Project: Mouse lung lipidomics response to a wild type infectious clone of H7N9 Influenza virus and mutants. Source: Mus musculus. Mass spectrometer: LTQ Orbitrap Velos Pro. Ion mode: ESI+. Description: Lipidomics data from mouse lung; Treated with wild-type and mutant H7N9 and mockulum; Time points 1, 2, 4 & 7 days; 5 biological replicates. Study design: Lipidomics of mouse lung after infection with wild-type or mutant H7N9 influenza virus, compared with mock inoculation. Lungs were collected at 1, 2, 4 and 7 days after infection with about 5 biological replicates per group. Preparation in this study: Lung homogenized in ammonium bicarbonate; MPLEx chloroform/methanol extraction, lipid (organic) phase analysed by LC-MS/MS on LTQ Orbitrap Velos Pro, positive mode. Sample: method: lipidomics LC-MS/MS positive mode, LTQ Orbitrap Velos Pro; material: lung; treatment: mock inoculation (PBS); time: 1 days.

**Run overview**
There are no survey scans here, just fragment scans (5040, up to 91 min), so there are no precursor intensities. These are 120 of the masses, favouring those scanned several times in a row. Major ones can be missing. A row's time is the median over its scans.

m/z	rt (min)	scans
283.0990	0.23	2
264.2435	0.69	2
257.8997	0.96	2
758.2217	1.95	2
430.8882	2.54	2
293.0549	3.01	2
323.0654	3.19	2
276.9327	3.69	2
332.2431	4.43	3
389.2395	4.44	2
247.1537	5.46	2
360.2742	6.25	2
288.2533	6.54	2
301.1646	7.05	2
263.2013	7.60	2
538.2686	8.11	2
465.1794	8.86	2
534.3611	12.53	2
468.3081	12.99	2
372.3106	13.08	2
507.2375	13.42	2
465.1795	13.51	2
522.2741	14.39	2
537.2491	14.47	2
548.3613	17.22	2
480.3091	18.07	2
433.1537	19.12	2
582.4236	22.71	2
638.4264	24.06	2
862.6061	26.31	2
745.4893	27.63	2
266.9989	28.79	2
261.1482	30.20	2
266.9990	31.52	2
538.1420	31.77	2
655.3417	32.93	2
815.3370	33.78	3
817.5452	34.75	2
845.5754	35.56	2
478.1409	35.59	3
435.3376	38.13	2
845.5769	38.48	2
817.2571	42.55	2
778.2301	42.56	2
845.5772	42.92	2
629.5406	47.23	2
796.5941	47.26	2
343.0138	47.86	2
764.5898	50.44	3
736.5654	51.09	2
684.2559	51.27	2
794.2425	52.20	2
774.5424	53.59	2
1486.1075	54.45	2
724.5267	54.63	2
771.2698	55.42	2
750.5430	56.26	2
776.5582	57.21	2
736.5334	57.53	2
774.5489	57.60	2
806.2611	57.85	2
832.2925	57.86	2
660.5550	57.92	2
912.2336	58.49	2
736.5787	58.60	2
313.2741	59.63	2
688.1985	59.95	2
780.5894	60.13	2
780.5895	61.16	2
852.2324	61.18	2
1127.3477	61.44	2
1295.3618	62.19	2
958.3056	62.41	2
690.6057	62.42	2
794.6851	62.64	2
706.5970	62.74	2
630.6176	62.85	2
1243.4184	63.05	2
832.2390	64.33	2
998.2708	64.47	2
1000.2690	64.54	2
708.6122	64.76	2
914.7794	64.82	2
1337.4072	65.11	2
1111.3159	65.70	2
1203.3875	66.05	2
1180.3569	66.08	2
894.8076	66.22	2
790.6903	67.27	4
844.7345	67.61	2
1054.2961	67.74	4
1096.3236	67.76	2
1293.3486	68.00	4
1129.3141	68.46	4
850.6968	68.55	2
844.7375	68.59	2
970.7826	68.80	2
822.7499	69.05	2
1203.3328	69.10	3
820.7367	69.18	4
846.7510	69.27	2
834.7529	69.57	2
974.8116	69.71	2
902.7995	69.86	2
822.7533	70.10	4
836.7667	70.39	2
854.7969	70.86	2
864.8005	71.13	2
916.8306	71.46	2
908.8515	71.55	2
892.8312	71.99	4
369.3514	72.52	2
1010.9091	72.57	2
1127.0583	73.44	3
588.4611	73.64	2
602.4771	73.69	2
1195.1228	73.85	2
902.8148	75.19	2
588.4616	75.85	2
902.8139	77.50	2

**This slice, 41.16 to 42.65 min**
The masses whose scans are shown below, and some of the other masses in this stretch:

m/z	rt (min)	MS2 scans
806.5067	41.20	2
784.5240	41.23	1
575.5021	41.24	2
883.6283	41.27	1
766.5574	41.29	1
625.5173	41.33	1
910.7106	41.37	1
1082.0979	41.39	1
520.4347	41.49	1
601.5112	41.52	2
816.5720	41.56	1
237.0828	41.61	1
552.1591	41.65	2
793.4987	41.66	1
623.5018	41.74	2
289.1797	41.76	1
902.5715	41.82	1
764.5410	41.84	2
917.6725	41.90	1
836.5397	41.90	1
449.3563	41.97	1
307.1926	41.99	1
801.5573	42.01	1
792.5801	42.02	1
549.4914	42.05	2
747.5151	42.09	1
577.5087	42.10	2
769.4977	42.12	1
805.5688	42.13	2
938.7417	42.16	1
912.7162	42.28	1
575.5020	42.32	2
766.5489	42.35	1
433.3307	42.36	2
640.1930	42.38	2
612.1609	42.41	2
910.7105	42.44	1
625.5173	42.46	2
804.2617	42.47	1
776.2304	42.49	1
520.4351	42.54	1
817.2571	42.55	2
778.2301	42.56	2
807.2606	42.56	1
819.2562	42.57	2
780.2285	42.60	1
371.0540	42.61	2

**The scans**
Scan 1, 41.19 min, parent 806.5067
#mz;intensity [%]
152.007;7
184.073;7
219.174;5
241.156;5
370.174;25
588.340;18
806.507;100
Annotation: Assigned product ions: 588.340 C33H47N3NaO5+, 370.174 C18H25N3NaO4+, 241.156 C15H22NaO+, 219.174 C15H23O+, 152.007 C3H3N3NaO3+. [M+Na]+ of C48H69N3O6; a weak lead is CC(C)Cc1cc(Cn2c(=O)n(Cc3cc(CC(C)C)c(O)c(C(C)(C)C)c3)c(=O)n(Cc3cc(CC(C)C)c(O)c(C(C)(C)C)c3)c2=O)cc(C(C)(C)C)c1O or something close to it. Class: Benzene and substituted derivatives.

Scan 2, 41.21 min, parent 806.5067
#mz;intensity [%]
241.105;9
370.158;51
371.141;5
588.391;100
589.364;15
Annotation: C48H69N3NaO6+; most likely C48H69N3O6 as [M+Na]+. No structure assigned. Class: Benzene and substituted derivatives. A better scan would help confirm this.

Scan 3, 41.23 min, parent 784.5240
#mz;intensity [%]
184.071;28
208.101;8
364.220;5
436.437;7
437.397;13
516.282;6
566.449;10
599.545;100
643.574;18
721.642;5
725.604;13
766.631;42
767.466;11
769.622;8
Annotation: Appears at about the same time as scan 1, and the two masses fit one molecule, C48H69N3O6, as [M+Na]+ there and [M+H]+ here. That would make the ion C48H70N3O6+.

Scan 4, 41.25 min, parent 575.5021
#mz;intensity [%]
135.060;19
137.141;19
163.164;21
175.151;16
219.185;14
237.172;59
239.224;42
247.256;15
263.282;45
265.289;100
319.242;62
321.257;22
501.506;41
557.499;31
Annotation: Ion formula probably C37H67O4+.

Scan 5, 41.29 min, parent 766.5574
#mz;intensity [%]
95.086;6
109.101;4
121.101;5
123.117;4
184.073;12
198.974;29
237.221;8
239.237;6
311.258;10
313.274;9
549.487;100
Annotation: Fragments: 549.487 C35H65O4+, 313.274 C19H37O3+, 311.258 C19H35O3+, 184.073 C5H15NO4P+. Ion formula probably C40H81NO10P+.

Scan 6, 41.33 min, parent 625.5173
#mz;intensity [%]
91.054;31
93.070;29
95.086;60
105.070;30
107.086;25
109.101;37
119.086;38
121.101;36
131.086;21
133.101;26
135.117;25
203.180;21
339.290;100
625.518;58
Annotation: Fragments: 339.290 C21H39O3+, 119.086 C9H11+, 95.086 C7H11+. C41H69O4+; most likely C41H70O5 as [M+H-H2O]+. No structure assigned. Class: Glycerolipids.

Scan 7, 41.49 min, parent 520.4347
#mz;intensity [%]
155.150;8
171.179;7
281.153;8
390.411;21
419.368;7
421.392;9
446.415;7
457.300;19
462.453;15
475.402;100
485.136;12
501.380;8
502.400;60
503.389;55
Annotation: Assigned product ions: 419.368 C31H47+, 390.411 C27H52N+. Ion formula probably C32H58NO4+.

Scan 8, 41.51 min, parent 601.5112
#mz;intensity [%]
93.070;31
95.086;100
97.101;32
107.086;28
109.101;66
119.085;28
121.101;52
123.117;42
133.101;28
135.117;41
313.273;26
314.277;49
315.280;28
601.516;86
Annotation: Small ions: 135.117 C10H15+, 123.117 C9H15+, 121.101 C9H13+, 109.101 C8H13+, 95.086 C7H11+. Candidate ion formulas, none certain: C38H69N2OS+, score 0.08. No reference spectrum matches.

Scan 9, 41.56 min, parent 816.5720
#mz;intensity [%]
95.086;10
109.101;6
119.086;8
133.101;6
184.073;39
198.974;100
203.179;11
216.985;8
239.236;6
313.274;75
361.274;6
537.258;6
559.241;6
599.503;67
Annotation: Small ions: 133.101 C10H13+, 119.086 C9H11+, 109.101 C8H13+, 95.086 C7H11+. No formula scored well. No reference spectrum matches.

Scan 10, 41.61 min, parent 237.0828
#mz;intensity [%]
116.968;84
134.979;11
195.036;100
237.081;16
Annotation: Reads as inorganic or metal-containing ion.

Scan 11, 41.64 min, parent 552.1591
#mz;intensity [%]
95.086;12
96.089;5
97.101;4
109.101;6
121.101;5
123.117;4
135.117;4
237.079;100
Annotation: Small ions: 121.101 C9H13+, 109.101 C8H13+, 95.086 C7H11+. No formula scored well. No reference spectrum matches.

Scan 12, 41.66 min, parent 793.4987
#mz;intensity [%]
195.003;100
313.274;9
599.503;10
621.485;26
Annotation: Fragments: 313.274 C19H37O3+, 195.003 C3H9NaO6P+. C42H75NaO10P+; most likely C42H75O10P as [M+Na]+. No structure assigned. Class: Glycerophospholipids.

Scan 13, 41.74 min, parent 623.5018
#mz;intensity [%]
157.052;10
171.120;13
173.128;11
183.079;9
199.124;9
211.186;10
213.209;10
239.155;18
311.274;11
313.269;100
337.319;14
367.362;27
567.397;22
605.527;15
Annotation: The ion is C41H67O4+. A better scan would help confirm this. Much of the strong signal is not assigned to this ion.

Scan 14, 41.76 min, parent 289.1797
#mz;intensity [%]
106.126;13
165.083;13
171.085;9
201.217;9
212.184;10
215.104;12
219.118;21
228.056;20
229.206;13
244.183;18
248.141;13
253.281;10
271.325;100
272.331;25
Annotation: Ion formula probably C18H25O3+. A better scan would help confirm this. Much of the strong signal is not assigned to this ion.

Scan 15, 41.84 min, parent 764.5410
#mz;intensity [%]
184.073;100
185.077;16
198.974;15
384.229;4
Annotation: Fragments: 384.229 C20H35NO4P+, 184.073 C5H15NO4P+. Probably PS 34:0, C40H78NO10P, as [M+H]+.

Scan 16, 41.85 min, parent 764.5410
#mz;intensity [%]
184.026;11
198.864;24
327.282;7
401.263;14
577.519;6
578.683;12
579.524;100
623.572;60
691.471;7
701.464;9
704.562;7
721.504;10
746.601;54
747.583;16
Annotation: Assigned product ions: 721.504 C38H74O10P+, 577.519 C37H69O4+. Ion formula probably C40H79NO10P+.

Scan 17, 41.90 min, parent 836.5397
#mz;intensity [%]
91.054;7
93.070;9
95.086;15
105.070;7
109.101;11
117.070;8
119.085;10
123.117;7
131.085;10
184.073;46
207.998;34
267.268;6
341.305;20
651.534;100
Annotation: Peaks explained: 341.305 C21H41O3+, 184.073 C5H15NO4P+, 95.086 C7H11+. The ion is C46H79NO10P+. Class: Glycerophospholipids.

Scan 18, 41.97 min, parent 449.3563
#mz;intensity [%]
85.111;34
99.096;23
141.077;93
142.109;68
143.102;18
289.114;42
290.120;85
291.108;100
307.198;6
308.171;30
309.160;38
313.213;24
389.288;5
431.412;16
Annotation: Small ions: 142.109 C5H12N5+, 141.077 C5H9N4O+. No formula scored well. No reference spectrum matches.

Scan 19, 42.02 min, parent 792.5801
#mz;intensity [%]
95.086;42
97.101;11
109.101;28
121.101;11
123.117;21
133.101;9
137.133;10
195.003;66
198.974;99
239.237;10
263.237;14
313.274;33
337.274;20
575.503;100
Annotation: Small ions: 123.117 C9H15+, 121.101 C9H13+, 109.101 C8H13+, 97.101 C7H13+, 95.086 C7H11+. No formula scored well. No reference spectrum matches.

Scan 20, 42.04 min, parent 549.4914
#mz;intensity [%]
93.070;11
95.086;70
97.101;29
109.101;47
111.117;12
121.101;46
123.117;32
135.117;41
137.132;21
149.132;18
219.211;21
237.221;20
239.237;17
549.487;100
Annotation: Small ions: 135.117 C10H15+, 123.117 C9H15+, 121.101 C9H13+, 109.101 C8H13+, 95.086 C7H11+. No formula scored well. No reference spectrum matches.

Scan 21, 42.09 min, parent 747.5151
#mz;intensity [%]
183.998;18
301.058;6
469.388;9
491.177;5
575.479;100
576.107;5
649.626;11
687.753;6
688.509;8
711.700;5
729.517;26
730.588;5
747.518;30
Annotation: C40H76O10P+; most likely C40H75O10P as [M+H]+. No structure assigned. A better scan would help confirm this.

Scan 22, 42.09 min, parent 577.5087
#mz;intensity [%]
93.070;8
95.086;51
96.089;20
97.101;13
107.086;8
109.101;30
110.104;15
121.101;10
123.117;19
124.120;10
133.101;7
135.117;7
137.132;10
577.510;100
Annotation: Small ions: 123.117 C9H15+, 121.101 C9H13+, 109.101 C8H13+, 97.101 C7H13+, 95.086 C7H11+. No formula scored well. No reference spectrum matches.

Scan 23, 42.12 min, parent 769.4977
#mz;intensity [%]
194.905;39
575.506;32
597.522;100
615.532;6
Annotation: Elutes with scan 21, and the two masses fit one molecule, C40H75O10P, as [M+H]+ there and [M+Na]+ here. The ion is then C40H75NaO10P+.

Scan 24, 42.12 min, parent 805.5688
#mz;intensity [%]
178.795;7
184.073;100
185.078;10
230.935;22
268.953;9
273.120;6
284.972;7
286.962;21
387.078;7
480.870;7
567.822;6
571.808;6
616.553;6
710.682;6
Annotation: Fragment formulas: 616.553 C36H74NO6+, 184.073 C5H15NO4P+. Ion formula probably C42H82N2O10P+. Class: Glycerophospholipids.

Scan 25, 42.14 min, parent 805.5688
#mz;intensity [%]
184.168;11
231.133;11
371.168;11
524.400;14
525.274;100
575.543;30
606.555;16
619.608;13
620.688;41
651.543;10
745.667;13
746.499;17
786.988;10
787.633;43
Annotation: Mass differences fit C3H9N to 746.499. Ion formula probably C42H82N2O10P+.

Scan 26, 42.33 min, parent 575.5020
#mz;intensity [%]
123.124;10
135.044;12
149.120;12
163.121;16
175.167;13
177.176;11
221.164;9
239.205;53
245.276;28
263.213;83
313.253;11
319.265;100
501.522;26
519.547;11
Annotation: The ion is C37H67O4+. A better scan would help confirm this.

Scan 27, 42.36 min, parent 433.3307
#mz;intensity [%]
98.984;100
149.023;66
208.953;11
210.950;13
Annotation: Ion formula probably C27H45O4+. Much of the strong signal is not assigned to this ion.

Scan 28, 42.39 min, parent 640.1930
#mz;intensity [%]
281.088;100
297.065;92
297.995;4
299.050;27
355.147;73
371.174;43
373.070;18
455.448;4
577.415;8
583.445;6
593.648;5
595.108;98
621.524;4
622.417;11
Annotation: Reads as siloxane background ion. A better scan would help confirm this.

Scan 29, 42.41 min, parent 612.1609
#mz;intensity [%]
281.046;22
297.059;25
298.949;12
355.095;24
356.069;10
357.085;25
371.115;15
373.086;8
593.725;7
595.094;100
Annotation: Reads as siloxane background ion. A better scan would help confirm this.

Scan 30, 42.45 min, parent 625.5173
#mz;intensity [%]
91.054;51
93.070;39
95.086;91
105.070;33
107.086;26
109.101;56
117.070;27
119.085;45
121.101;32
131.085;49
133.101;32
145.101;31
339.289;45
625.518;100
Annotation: Fragments: 109.101 C8H13+, 95.086 C7H11+. C41H69O4+; most likely C41H70O5 as [M+H-H2O]+. No structure assigned. Class: Glycerolipids.

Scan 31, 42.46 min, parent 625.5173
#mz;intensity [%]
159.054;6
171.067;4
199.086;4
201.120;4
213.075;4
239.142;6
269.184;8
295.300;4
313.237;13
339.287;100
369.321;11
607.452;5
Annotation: The ion is C41H69O4+. A better scan would help confirm this.

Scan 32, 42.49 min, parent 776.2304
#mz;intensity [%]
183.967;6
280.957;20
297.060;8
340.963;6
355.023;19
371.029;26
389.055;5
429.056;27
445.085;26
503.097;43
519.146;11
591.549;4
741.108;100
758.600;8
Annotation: Reads as siloxane background ion. A better scan would help confirm this.

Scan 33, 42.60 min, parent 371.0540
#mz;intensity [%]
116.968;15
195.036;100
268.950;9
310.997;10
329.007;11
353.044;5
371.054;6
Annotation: Reads as metal adduct ion.

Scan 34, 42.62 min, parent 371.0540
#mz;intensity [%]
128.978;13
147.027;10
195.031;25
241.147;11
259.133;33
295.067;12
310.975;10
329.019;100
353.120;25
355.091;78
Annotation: Reads as metal adduct ion. A better scan would help confirm this.

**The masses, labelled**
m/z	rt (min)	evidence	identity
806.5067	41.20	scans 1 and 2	tentatively CC(C)Cc1cc(Cn2c(=O)n(Cc3cc(CC(C)C)c(O)c(C(C)(C)C)c3)c(=O)n(Cc3cc(CC(C)C)c(O)c(C(C)(C)C)c3)c2=O)cc(C(C)(C)C)c1O or an isomer, C48H69N3O6 [M+Na]+, usually a lab contaminant
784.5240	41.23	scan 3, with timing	probably [M+H]+ of the molecule that gives 806.5067 (C48H69N3O6), usually a lab contaminant
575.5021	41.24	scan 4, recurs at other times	tentatively C37H67O4+ (perhaps background, or a peak's tail)
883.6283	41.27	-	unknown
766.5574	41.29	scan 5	tentatively C40H81NO10P+
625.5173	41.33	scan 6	probably C41H70O5 [M+H-H2O]+
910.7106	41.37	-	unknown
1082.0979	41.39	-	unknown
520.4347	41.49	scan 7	tentatively C32H58NO4+
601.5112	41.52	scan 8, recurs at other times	unknown (perhaps background, or a peak's tail)
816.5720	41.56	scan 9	unknown
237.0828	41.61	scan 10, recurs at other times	probably an inorganic or metal-containing ion (perhaps background, or a peak's tail)
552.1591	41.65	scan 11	unknown
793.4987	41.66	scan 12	probably C42H75O10P [M+Na]+
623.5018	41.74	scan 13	probably C41H67O4+ (the spectrum may be mixed)
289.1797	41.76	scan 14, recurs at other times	tentatively C18H25O3+ (the spectrum may be mixed) (perhaps background, or a peak's tail)
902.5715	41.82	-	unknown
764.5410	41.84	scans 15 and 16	likely PS 34:0, C40H78NO10P [M+H]+
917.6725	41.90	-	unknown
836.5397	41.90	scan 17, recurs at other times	C46H79NO10P+ (perhaps background, or a peak's tail)
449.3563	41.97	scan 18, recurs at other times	unknown (perhaps background, or a peak's tail)
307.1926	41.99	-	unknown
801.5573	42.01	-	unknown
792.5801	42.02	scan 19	unknown
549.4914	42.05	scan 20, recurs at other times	unknown (perhaps background, or a peak's tail)
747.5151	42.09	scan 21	probably C40H75O10P [M+H]+
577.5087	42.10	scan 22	unknown
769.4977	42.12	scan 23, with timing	probably [M+Na]+ of the molecule that gives 747.5151 (C40H75O10P)
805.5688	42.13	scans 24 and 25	tentatively C42H82N2O10P+
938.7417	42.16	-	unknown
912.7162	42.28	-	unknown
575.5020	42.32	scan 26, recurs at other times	probably C37H67O4+ (perhaps background, or a peak's tail)
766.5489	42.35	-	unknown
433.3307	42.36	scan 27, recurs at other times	tentatively C27H45O4+ (the spectrum may be mixed) (perhaps background, or a peak's tail)
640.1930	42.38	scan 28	probably a siloxane background ion
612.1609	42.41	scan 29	probably a siloxane background ion
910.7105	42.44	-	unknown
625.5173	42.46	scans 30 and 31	probably C41H70O5 [M+H-H2O]+
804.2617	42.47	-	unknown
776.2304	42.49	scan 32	probably a siloxane background ion
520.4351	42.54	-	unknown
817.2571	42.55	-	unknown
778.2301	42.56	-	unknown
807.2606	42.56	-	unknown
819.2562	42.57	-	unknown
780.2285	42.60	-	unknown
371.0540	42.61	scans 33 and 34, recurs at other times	probably a metal adduct ion (perhaps background, or a peak's tail)

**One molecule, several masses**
- At 41.20 min, 2 masses probably come from one molecule, tentatively CC(C)Cc1cc(Cn2c(=O)n(Cc3cc(CC(C)C)c(O)c(C(C)(C)C)c3)c(=O)n(Cc3cc(CC(C)C)c(O)c(C(C)(C)C)c3)c2=O)cc(C(C)(C)C)c1O or an isomer (C48H69N3O6), usually a lab contaminant: 806.5067 [M+Na]+ and 784.5240 [M+H]+.
- At 42.09 min, 2 masses probably come from one molecule, C40H75O10P: 747.5151 [M+H]+ and 769.4977 [M+Na]+.